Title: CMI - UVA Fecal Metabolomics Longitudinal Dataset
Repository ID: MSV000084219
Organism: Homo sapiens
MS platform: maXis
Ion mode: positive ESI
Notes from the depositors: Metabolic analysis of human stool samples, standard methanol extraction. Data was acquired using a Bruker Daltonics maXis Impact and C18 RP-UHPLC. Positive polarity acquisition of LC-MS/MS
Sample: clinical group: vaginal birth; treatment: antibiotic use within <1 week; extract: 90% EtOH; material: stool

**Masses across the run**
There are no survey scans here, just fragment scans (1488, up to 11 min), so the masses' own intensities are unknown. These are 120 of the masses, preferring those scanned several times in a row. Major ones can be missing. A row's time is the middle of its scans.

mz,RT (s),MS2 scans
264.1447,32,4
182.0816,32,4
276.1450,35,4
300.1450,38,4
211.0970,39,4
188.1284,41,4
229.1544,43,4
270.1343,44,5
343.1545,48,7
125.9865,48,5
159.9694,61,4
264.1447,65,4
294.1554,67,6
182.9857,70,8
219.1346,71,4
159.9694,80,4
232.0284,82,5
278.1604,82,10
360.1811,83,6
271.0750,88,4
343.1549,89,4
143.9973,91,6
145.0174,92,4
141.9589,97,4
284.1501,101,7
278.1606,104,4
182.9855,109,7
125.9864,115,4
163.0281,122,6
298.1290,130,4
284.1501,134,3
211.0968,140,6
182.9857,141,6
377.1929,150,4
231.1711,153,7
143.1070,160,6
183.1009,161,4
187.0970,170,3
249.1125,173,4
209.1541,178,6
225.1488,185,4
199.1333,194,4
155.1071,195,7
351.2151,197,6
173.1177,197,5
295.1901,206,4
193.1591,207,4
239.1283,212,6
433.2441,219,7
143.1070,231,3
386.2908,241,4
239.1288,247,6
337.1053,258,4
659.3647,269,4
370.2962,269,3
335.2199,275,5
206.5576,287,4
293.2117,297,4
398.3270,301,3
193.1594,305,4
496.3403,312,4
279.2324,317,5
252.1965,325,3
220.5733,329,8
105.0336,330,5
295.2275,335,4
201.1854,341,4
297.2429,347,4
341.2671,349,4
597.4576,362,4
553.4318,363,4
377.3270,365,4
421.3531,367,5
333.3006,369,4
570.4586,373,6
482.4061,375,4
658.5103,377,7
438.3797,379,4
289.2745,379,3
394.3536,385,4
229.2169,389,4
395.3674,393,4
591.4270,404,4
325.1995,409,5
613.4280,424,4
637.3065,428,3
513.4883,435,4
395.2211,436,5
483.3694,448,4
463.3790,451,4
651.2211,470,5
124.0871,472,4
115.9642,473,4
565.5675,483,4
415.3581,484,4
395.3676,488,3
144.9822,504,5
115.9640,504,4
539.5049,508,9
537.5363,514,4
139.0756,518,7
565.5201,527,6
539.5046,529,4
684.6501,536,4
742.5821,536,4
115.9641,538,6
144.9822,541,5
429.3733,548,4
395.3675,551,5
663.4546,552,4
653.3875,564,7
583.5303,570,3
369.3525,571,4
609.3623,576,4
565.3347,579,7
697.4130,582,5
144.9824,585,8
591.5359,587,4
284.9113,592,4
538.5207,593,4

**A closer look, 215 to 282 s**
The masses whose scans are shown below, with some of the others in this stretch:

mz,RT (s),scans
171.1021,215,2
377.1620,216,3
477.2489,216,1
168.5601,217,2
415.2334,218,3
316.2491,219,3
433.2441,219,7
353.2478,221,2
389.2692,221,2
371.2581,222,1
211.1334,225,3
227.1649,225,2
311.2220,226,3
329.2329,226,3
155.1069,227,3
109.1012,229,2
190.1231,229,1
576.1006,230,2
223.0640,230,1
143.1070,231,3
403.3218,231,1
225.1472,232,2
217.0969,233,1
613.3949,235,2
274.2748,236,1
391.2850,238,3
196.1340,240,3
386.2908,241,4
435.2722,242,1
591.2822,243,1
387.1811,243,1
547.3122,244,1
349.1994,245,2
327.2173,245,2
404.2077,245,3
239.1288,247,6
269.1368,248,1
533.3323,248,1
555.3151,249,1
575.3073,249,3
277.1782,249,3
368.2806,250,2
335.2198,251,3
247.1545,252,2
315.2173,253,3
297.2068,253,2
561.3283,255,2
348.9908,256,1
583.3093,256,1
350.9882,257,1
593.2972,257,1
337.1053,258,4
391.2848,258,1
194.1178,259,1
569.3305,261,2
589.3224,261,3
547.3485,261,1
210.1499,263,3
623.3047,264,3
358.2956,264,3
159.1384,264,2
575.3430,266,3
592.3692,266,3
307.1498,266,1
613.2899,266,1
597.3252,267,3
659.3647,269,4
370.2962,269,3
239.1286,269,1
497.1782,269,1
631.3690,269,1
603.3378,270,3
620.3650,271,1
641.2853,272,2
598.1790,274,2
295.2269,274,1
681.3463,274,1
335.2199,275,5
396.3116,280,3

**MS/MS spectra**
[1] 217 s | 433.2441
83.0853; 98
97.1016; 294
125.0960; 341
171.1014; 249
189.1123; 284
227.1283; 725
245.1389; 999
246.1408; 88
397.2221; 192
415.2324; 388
Tentative composition C21H37O9+.
Assigned peaks:
415.2324 C21H35O8+ loss of H2O
397.2221 C21H33O7+ loss of 2 H2O
245.1389 C12H21O5+ loss of C9H16O4
227.1283 C12H19O4+
189.1123 C9H17O4+
171.1014 C9H15O3+
125.0960 C8H13O+
97.1016 C7H13+
83.0853 C6H11+

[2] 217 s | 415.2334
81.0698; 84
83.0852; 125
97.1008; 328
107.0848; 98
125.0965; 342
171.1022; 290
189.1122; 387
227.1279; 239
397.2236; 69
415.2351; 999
Tentative composition C21H35O8+. Estimated probability 0.67.
Assigned peaks:
415.2351 C21H35O8+ (precursor)
397.2236 C21H33O7+ loss of H2O
227.1279 C12H19O4+ loss of C9H16O4
189.1122 C9H17O4+
171.1022 C9H15O3+
125.0965 C8H13O+
107.0848 C8H11+
97.1008 C7H13+
83.0852 C6H11+
81.0698 C6H9+

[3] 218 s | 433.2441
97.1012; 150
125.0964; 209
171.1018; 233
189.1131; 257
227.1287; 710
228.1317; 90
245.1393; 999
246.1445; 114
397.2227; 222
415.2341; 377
Tentative composition C21H37O9+.
Assigned peaks:
415.2341 C21H35O8+ loss of H2O
397.2227 C21H33O7+ loss of 2 H2O
245.1393 C12H21O5+ loss of C9H16O4
227.1287 C12H19O4+
189.1131 C9H17O4+
171.1018 C9H15O3+
125.0964 C8H13O+
97.1012 C7H13+

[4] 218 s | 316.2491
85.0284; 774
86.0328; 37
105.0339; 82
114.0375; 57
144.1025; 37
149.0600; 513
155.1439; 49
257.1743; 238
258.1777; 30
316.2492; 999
Lipid: CAR 10:0 (C17H33NO4, [M+H]+).
Assigned peaks:
316.2492 C17H34NO4+ (precursor)
257.1743 C14H25O4+ loss of C3H9N
155.1439 C10H19O+ loss of C7H15NO3
149.0600 C9H9O2+
144.1025 C7H14NO2+ loss of C10H20O2
105.0339 C7H5O+
85.0284 C4H5O2+

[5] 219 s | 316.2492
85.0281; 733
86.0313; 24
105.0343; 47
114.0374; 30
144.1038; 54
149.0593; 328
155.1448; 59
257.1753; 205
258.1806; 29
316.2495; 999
Ion formula C17H34NO4+; adduct and structure open. Estimated probability 1.00. Likely class: Fatty Acyls.
Assigned peaks:
316.2495 C17H34NO4+ (precursor)
257.1753 C14H25O4+ loss of C3H9N
149.0593 C9H9O2+
105.0343 C7H5O+
85.0281 C4H5O2+

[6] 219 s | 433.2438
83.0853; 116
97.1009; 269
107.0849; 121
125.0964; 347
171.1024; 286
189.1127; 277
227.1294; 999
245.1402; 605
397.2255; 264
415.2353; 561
Ion formula C21H37O9+; adduct and structure open.

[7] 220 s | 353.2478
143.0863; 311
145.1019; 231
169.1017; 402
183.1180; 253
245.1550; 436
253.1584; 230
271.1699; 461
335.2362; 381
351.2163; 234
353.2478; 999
Ion formula C24H33O2+; adduct and structure open. May be an in-source fragment. Estimated probability 1.00.
Assigned peaks:
353.2478 C24H33O2+ (precursor)
335.2362 C24H31O+ loss of H2O
271.1699 C18H23O2+ loss of C6H10
253.1584 C18H21O+ loss of C6H12O
183.1180 C14H15+ loss of C10H18O2
169.1017 C13H13+ loss of C11H20O2
145.1019 C11H13+
143.0863 C11H11+

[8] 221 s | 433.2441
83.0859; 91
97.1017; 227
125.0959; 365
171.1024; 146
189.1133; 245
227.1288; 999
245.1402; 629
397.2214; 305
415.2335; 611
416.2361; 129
Tentative composition C21H37O9+.
Assigned peaks:
415.2335 C21H35O8+ loss of H2O
397.2214 C21H33O7+ loss of 2 H2O
227.1288 C12H19O4+
189.1133 C9H17O4+
171.1024 C9H15O3+
125.0959 C8H13O+
97.1017 C7H13+
83.0859 C6H11+

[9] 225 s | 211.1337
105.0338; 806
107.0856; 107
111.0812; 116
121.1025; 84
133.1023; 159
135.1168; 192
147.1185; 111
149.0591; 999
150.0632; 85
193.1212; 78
Likely formula C12H18O3 ([M+H]+, ion C12H19O3+). Estimated probability 0.93.
Assigned peaks:
149.0591 C9H9O2+
135.1168 C10H15+ loss of C2H4O3
133.1023 C10H13+ loss of C2H6O3
111.0812 C7H11O+ loss of C5H8O2
107.0856 C8H11+ loss of C4H8O3
105.0338 C7H5O+

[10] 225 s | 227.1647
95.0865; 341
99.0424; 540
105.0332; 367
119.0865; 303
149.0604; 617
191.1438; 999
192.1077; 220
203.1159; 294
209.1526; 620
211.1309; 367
Ion formula C13H23O3+; adduct and structure open. Some main peaks are unassigned, so the spectrum may be mixed.

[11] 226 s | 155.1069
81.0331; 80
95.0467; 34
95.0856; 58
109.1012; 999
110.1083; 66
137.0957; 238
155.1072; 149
Likely formula C9H14O2 ([M+H]+, ion C9H15O2+). Estimated probability 0.98.
Assigned peaks:
155.1072 C9H15O2+ (precursor)
137.0957 C9H13O+ loss of H2O
109.1012 C8H13+ loss of CH2O2
95.0856 C7H11+ loss of C2H4O2
81.0331 C5H5O+ loss of C4H10O
Structure candidates for C9H14O2 [M+H]+, most likely first:
2-nonen-4-olide, CCCCCC1C=CC(=O)O1, p=0.43
2-butan-2-yl-2,3-dihydropyran-6-one, CCC(C)C1CC=CC(=O)O1, p=0.05
2-butyl-3-methyl-2H-furan-5-one, CCCCC1OC(=O)C=C1C, p=0.03
something else, p=0.49

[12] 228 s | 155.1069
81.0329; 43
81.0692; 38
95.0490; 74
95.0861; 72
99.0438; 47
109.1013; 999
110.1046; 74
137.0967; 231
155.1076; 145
Ion formula C9H15O2+; adduct and structure open. Estimated probability 1.00.
Assigned peaks:
155.1076 C9H15O2+ (precursor)
137.0967 C9H13O+ loss of H2O
109.1013 C8H13+ loss of CH2O2
99.0438 C5H7O2+ loss of C4H8
95.0861 C7H11+ loss of C2H4O2
95.0490 C6H7O+ loss of C3H8O
81.0329 C5H5O+ loss of C4H10O

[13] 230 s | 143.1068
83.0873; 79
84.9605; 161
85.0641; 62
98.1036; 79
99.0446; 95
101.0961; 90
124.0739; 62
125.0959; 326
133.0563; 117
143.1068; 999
Ion formula C8H15O2+; adduct and structure open. Estimated probability 0.97.
Assigned peaks:
143.1068 C8H15O2+ (precursor)
125.0959 C8H13O+ loss of H2O
101.0961 C6H13O+ loss of C2H2O
99.0446 C5H7O2+ loss of C3H8
85.0641 C5H9O+ loss of C3H6O
Structure candidates for C8H14O2 [M+H]+, most likely first:
4,6-dimethyloxepan-2-one, CC1COC(=O)CC(C)C1, p=0.20
CCCC1CCCC(=O)O1, p=0.15
6-Methylheptan-2,4-dione, CC(=O)CC(=O)CC(C)C, p=0.08
something else, p=0.57

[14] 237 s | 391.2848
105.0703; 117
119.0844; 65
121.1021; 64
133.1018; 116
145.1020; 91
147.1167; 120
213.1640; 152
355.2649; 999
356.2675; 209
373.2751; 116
Likely formula C24H40O5 ([M+H-H2O]+, ion C24H39O4+). Estimated probability 0.94.
Assigned peaks:
373.2751 C24H37O3+ loss of H2O
355.2649 C24H35O2+ loss of 2 H2O
213.1640 C16H21+ loss of C8H18O4
147.1167 C11H15+
145.1020 C11H13+
133.1018 C10H13+
121.1021 C9H13+
105.0703 C8H9+
Structure candidates, most likely first:
3alpha,12alpha-Dihydroxy-5beta-chol-8-en-24-oic Acid, CC(CCC(=O)O)C1CCC2C3=C(CC(O)C21C)C1(C)CCC(O)CC1CC3 as [M+H]+, p=0.16
cholic acid, CC(CCC(=O)O)C1CCC2C3C(O)CC4CC(O)CCC4(C)C3CC(O)C12C as [M+H-H2O]+, p=0.10
avicholic acid, CC(CCC(=O)O)C1C(O)CC2C3C(O)CC4CC(O)CCC4(C)C3CCC21C as [M+H-H2O]+, p=0.03
something else, p=0.71

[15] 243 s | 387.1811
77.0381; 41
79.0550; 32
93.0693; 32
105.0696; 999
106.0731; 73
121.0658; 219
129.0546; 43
Likely formula C22H26O6 ([M+H]+, ion C22H27O6+). Estimated probability 0.90.
Assigned peaks:
129.0546 C6H9O3+
121.0658 C8H9O+
105.0696 C8H9+
77.0381 C6H5+
Structure candidates for C22H26O6 [M+H]+, most likely first:
Cc1ccc(C2OC3COC(c4ccc(C)cc4)OC3C(C(O)CO)O2)cc1, p=0.51
Cc1ccc(C2OCC(C3OC(c4ccc(C)cc4)OC3C(O)CO)O2)cc1, p=0.05
Cc1ccc(C2OCC(C(O)C(O)C3COC(c4ccc(C)cc4)O3)O2)cc1, p=0.04
something else, p=0.40

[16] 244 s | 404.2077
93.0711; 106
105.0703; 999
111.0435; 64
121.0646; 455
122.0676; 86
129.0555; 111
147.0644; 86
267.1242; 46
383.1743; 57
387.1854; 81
Elutes with scan 15, and together they fit one molecule, C22H26O6, as [M+H]+ there and [M+NH4]+ here. That would make the ion C22H30NO6+.
Assigned peaks:
147.0644 C6H11O4+
129.0555 C6H9O3+
121.0646 C8H9O+
111.0435 C6H7O2+
105.0703 C8H9+
Structure candidates for C22H26O6 [M+NH4]+, most likely first:
Cc1ccc(C2OC3COC(c4ccc(C)cc4)OC3C(C(O)CO)O2)cc1, p=0.47
Cc1ccc(C2OCC(C(O)C(O)C3COC(c4ccc(C)cc4)O3)O2)cc1, p=0.09
Cc1ccccc1C1OC2COC(c3ccccc3C)OC2C(C(O)CO)O1, p=0.04
Cc1ccc(C2OCC(C3OC(c4ccc(C)cc4)OC3C(O)CO)O2)cc1, p=0.03
something else, p=0.37

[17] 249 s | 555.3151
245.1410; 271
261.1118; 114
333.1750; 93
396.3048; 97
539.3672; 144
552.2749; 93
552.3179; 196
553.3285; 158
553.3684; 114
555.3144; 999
Tentative composition C27H48NaO10+. This ion alone may not settle the call.

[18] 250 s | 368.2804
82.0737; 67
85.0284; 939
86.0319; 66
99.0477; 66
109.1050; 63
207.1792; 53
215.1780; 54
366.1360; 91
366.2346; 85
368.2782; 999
Ion formula C21H38NO4+; adduct and structure open. Estimated probability 0.97.
Assigned peaks:
368.2782 C21H38NO4+ (precursor)
85.0284 C4H5O2+

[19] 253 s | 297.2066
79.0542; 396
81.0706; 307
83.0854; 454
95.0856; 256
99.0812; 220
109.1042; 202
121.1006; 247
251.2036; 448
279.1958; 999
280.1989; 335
Ion formula C17H29O4+; adduct and structure open. Estimated probability 0.98.
Assigned peaks:
279.1958 C17H27O3+ loss of H2O
121.1006 C9H13+ loss of C8H16O4
99.0812 C6H11O+ loss of C11H18O3
95.0856 C7H11+
83.0854 C6H11+
81.0706 C6H9+
79.0542 C6H7+
Structure candidates for C17H28O4 [M+H]+, most likely first:
10-Deoxymethynolide, CCC1OC(=O)C(C)C(O)C(C)CC(C)C(=O)C=CC1C, p=0.31
something else, p=0.69

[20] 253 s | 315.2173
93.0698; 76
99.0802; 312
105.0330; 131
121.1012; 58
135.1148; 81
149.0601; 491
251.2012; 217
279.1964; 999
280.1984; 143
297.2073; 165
Tentative composition C17H31O5+. Estimated probability 0.66.
Assigned peaks:
297.2073 C17H29O4+ loss of H2O
279.1964 C17H27O3+ loss of 2 H2O
251.2012 C16H27O2+ loss of CH2O2 + H2O
149.0601 C9H9O2+
121.1012 C9H13+ loss of C8H18O5
105.0330 C7H5O+
99.0802 C6H11O+
93.0698 C7H9+

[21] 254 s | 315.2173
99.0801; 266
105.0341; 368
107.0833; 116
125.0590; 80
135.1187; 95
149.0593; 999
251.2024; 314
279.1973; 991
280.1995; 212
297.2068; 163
Tentative composition C17H31O5+. A better scan would help confirm this. Estimated probability 0.81.
Assigned peaks:
297.2068 C17H29O4+ loss of H2O
149.0593 C9H9O2+
125.0590 C7H9O2+ loss of C10H22O3
105.0341 C7H5O+
99.0801 C6H11O+

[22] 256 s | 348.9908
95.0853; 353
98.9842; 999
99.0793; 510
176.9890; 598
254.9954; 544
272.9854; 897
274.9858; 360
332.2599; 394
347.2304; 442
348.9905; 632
Tentative composition C9H18Cl3NaO4P+. A better scan would help confirm this. Some main peaks are unassigned, so the spectrum may be mixed.

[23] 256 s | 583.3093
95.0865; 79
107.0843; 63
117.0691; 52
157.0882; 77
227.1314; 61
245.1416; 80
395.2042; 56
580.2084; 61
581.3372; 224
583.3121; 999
Ion formula C28H48NaO11+; adduct and structure open. This ion alone may not settle the call.

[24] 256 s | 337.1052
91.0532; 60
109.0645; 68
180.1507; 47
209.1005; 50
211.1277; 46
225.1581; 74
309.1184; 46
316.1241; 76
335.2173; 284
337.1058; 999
Tentative composition C18H18NaO5+. This ion alone may not settle the call.

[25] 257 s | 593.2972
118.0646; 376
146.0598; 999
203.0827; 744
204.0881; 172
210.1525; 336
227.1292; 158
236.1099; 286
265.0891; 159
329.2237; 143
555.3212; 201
Tentative composition C32H41N4O7+. Estimated probability 0.87.
Assigned peaks:
329.2237 C20H29N2O2+
265.0891 C20H11N+•
227.1292 C13H15N4+
203.0827 C11H11N2O2+
146.0598 C9H8NO+
118.0646 C8H8N+

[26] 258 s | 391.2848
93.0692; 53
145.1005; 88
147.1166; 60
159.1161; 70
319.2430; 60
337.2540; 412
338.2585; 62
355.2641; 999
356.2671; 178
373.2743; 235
[M+H-H2O]+ of C24H40O5; probably cholic acid, CC(CCC(=O)O)C1CCC2C3C(O)CC4CC(O)CCC4(C)C3CC(O)C12C or a near isomer. Estimated probability 0.74.
Assigned peaks:
373.2743 C24H37O3+ loss of H2O
355.2641 C24H35O2+ loss of 2 H2O
337.2540 C24H33O+ loss of 3 H2O
319.2430 C24H31+
159.1161 C12H15+
147.1166 C11H15+
145.1005 C11H13+
93.0692 C7H9+
Structure candidates, most likely first:
cholic acid, CC(CCC(=O)O)C1CCC2C3C(O)CC4CC(O)CCC4(C)C3CC(O)C12C as [M+H-H2O]+, p=0.35
CC(CCC(=O)O)C1CCC2C3CCC4CC(O)CCC4(C)C34OC4CC12C as [M+H]+, p=0.04
3beta-Hydroxy-11-oxo-5beta-cholan-24-oic Acid, CC(CCC(=O)O)C1CCC2C3CCC4CC(O)CCC4(C)C3C(=O)CC12C as [M+H]+, p=0.04
CC(CCC(=O)O)C1CCC2C3C(O)CC4CC(O)CCC4(C)C3C(O)CC12C as [M+H-H2O]+, p=0.04
3alpha,12alpha,15alpha-Trihydroxy-5beta-cholan-24-oic Acid, CC(CCC(=O)O)C1CC(O)C2C3CCC4CC(O)CCC4(C)C3CC(O)C12C as [M+H-H2O]+, p=0.04
something else, p=0.49

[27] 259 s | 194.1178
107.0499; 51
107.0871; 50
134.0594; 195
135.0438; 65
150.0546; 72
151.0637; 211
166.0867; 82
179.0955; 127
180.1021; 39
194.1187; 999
Likely formula C11H15NO2 ([M+H]+, ion C11H16NO2+). Estimated probability 0.93.
Assigned peaks:
194.1187 C11H16NO2+ (precursor)
180.1021 C10H14NO2+ loss of CH2
166.0867 C9H12NO2+ loss of C2H4
151.0637 C8H9NO2+•
150.0546 C8H8NO2+ loss of C3H8
135.0438 C8H7O2+ loss of C3H9N
134.0594 C8H8NO+ loss of C3H8O
107.0499 C7H7O+ loss of C4H9NO
Structure candidates for C11H15NO2 [M+H]+, most likely first:
Ethyl 4-(dimethylamino)benzoate, CCOC(=O)c1ccc(N(C)C)cc1, p=0.22
something else, p=0.78

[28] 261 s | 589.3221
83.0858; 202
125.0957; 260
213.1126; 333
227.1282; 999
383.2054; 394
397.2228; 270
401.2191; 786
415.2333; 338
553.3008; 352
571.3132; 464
Tentative composition C29H49O12+.
Assigned peaks:
571.3132 C29H47O11+ loss of H2O
553.3008 C29H45O10+ loss of 2 H2O
415.2333 C21H35O8+ loss of C8H14O4
397.2228 C21H33O7+ loss of C8H16O5
227.1282 C12H19O4+
213.1126 C11H17O4+
125.0957 C8H13O+
83.0858 C6H11+

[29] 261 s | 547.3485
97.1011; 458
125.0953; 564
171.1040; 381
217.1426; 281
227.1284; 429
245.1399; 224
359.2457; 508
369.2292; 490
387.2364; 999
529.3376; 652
Ranked ion formulas (unconfirmed): C29H47N4O6+, score 0.10. Neutral losses: H2O to 529.3376. Fragments with one fitting formula: 97.1011 C7H13+.

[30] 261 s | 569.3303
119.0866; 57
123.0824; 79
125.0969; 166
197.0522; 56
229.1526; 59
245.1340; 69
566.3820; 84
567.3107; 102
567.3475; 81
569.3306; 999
Ion formula C28H50NaO10+; adduct and structure open. This ion alone may not settle the call.

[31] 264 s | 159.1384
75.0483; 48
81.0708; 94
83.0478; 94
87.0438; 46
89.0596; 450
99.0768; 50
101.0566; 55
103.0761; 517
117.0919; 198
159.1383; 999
Likely formula C9H18O2 ([M+H]+, ion C9H19O2+). Estimated probability 0.90.
Assigned peaks:
159.1383 C9H19O2+ (precursor)
117.0919 C6H13O2+ loss of C3H6
103.0761 C5H11O2+ loss of C4H8
87.0438 C4H7O2+ loss of C5H12
81.0708 C6H9+
Structure candidates for C9H18O2 [M+H]+, most likely first:
Methyl n-octanoate, CCCCCCCC(=O)OC, p=0.29
Perlargonic acid, CCCCCCCCC(=O)O, p=0.22
7-methyloctanoic acid, CC(C)CCCCCC(=O)O, p=0.04
butyl (2R)-2-methylbutanoate, CCCCOC(=O)C(C)CC, p=0.03
something else, p=0.42

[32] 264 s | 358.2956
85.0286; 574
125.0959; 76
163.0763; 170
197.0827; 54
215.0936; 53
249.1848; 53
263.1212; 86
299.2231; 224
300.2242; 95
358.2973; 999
Ion formula C20H40NO4+; adduct and structure open. Estimated probability 0.91.
Assigned peaks:
358.2973 C20H40NO4+ (precursor)
299.2231 C17H31O4+ loss of C3H9N
163.0763 C10H11O2+
125.0959 C8H13O+
85.0286 C4H5O2+

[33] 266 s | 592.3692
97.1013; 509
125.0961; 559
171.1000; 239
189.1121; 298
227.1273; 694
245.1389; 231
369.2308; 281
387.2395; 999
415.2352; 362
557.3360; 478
Likely formula C29H50O11 ([M+NH4]+, ion C29H54NO11+). Estimated probability 0.96.
Assigned peaks:
387.2395 C20H35O7+
245.1389 C12H21O5+
227.1273 C12H19O4+
189.1121 C9H17O4+
125.0961 C8H13O+
97.1013 C7H13+

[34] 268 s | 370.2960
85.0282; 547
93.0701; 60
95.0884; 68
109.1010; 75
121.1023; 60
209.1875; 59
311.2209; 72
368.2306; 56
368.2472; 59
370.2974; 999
[M+H]+ of CAR 14:1, C21H39NO4 (rule-based lipid annotation).
Assigned peaks:
109.1010 C8H13+
93.0701 C7H9+
85.0282 C4H5O2+

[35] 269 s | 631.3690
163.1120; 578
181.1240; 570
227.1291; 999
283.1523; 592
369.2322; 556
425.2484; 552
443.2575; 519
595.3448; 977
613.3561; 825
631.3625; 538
Fragments with one fitting formula: 163.1120 C11H15O+.

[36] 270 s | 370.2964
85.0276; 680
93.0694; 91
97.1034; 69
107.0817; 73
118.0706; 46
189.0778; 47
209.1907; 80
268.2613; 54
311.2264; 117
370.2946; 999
Ion formula C21H40NO4+; adduct and structure open. Estimated probability 0.97.
Assigned peaks:
370.2946 C21H40NO4+ (precursor)
209.1907 C14H25O+ loss of C7H15NO3
93.0694 C7H9+
85.0276 C4H5O2+

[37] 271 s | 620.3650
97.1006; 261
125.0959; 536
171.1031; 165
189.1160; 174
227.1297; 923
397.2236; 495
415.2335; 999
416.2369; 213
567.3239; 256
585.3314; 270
Ion formula C30H54NO12+; adduct and structure open. Estimated probability 0.93.
Assigned peaks:
415.2335 C21H35O8+
397.2236 C21H33O7+
189.1160 C12H15NO+•
125.0959 C8H13O+
97.1006 C7H13+

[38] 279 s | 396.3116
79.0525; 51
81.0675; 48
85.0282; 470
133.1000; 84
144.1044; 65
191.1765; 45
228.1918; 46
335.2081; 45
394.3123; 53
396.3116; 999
Ion formula C23H42NO4+; adduct and structure open. Estimated probability 0.98.
Assigned peaks:
396.3116 C23H42NO4+ (precursor)
85.0282 C4H5O2+

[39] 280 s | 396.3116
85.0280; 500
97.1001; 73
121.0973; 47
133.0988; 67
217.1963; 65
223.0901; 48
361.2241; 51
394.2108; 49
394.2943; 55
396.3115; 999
Ion formula C23H42NO4+; adduct and structure open. Estimated probability 0.94.
Assigned peaks:
396.3115 C23H42NO4+ (precursor)
217.1963 C16H25+ loss of C7H17NO4
85.0280 C4H5O2+

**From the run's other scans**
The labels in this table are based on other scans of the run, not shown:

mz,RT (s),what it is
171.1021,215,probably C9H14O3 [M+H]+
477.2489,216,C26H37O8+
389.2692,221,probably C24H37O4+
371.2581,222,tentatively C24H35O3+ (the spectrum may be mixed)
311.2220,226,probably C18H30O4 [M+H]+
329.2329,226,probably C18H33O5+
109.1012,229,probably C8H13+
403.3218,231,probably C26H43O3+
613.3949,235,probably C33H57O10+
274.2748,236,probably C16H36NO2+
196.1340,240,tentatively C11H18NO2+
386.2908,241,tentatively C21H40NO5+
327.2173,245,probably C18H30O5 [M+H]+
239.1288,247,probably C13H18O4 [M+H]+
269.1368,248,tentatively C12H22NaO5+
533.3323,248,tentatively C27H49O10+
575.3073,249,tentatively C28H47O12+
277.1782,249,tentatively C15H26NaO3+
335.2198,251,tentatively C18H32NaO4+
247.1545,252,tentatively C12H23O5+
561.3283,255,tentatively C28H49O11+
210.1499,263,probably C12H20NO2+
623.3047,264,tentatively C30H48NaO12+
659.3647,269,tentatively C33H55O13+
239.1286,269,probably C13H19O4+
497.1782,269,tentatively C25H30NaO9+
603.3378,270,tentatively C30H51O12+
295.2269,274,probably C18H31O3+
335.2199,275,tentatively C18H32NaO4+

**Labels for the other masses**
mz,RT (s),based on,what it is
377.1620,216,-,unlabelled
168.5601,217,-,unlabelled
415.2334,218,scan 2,tentatively C21H35O8+
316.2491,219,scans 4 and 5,"CAR 10:0, C17H33NO4 [M+H]+"
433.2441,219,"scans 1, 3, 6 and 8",tentatively C21H37O9+
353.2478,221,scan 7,C24H33O2+
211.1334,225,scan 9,probably C12H18O3 [M+H]+
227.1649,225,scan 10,probably C13H23O3+ (the spectrum may be mixed)
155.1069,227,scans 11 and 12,probably C9H14O2 [M+H]+
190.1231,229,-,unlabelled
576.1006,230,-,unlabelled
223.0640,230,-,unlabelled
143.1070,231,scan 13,C8H15O2+
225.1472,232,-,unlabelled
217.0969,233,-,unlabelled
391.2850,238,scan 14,probably C24H40O5 [M+H-H2O]+
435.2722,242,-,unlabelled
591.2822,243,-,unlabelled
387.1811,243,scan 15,probably C22H26O6 [M+H]+
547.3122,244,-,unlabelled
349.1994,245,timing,probably [M+Na]+ of the molecule that gives 327.2173 (C18H30O5)
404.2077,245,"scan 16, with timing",probably [M+NH4]+ of the molecule that gives 387.1811 (C22H26O6)
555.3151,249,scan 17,tentatively C27H48NaO10+
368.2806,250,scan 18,C21H38NO4+
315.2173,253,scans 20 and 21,tentatively C17H31O5+
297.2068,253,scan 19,C17H29O4+
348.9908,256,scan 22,tentatively C9H18Cl3NaO4P+ (the spectrum may be mixed)
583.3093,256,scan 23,probably C28H48NaO11+
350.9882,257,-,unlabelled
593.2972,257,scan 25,tentatively C32H41N4O7+
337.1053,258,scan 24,tentatively C18H18NaO5+
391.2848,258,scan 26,"likely cholic acid or an isomer, C24H40O5 [M+H-H2O]+"
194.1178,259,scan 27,probably C11H15NO2 [M+H]+
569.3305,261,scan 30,probably C28H50NaO10+
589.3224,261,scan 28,tentatively C29H49O12+
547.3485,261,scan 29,unlabelled
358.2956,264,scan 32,C20H40NO4+
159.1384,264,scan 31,probably C9H18O2 [M+H]+
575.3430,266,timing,probably [M+H]+ of the molecule that gives 592.3692 (C29H50O11)
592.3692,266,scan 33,probably C29H50O11 [M+NH4]+
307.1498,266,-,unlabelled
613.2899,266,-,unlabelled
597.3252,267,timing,probably [M+Na]+ of the molecule that gives 592.3692 (C29H50O11)
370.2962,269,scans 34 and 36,"CAR 14:1, C21H39NO4 [M+H]+"
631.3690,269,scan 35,unlabelled
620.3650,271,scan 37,C30H54NO12+
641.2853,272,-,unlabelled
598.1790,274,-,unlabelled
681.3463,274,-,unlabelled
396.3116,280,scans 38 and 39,C23H42NO4+

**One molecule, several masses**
- At 243 s, 2 masses probably come from one molecule, C22H26O6: 387.1811 [M+H]+ and 404.2077 [M+NH4]+.
- At 245 s, 2 masses probably come from one molecule, C18H30O5: 327.2173 [M+H]+ and 349.1994 [M+Na]+.
- At 266 s, 3 masses probably come from one molecule, C29H50O11: 592.3692 [M+NH4]+, 575.3430 [M+H]+ and 597.3252 [M+Na]+.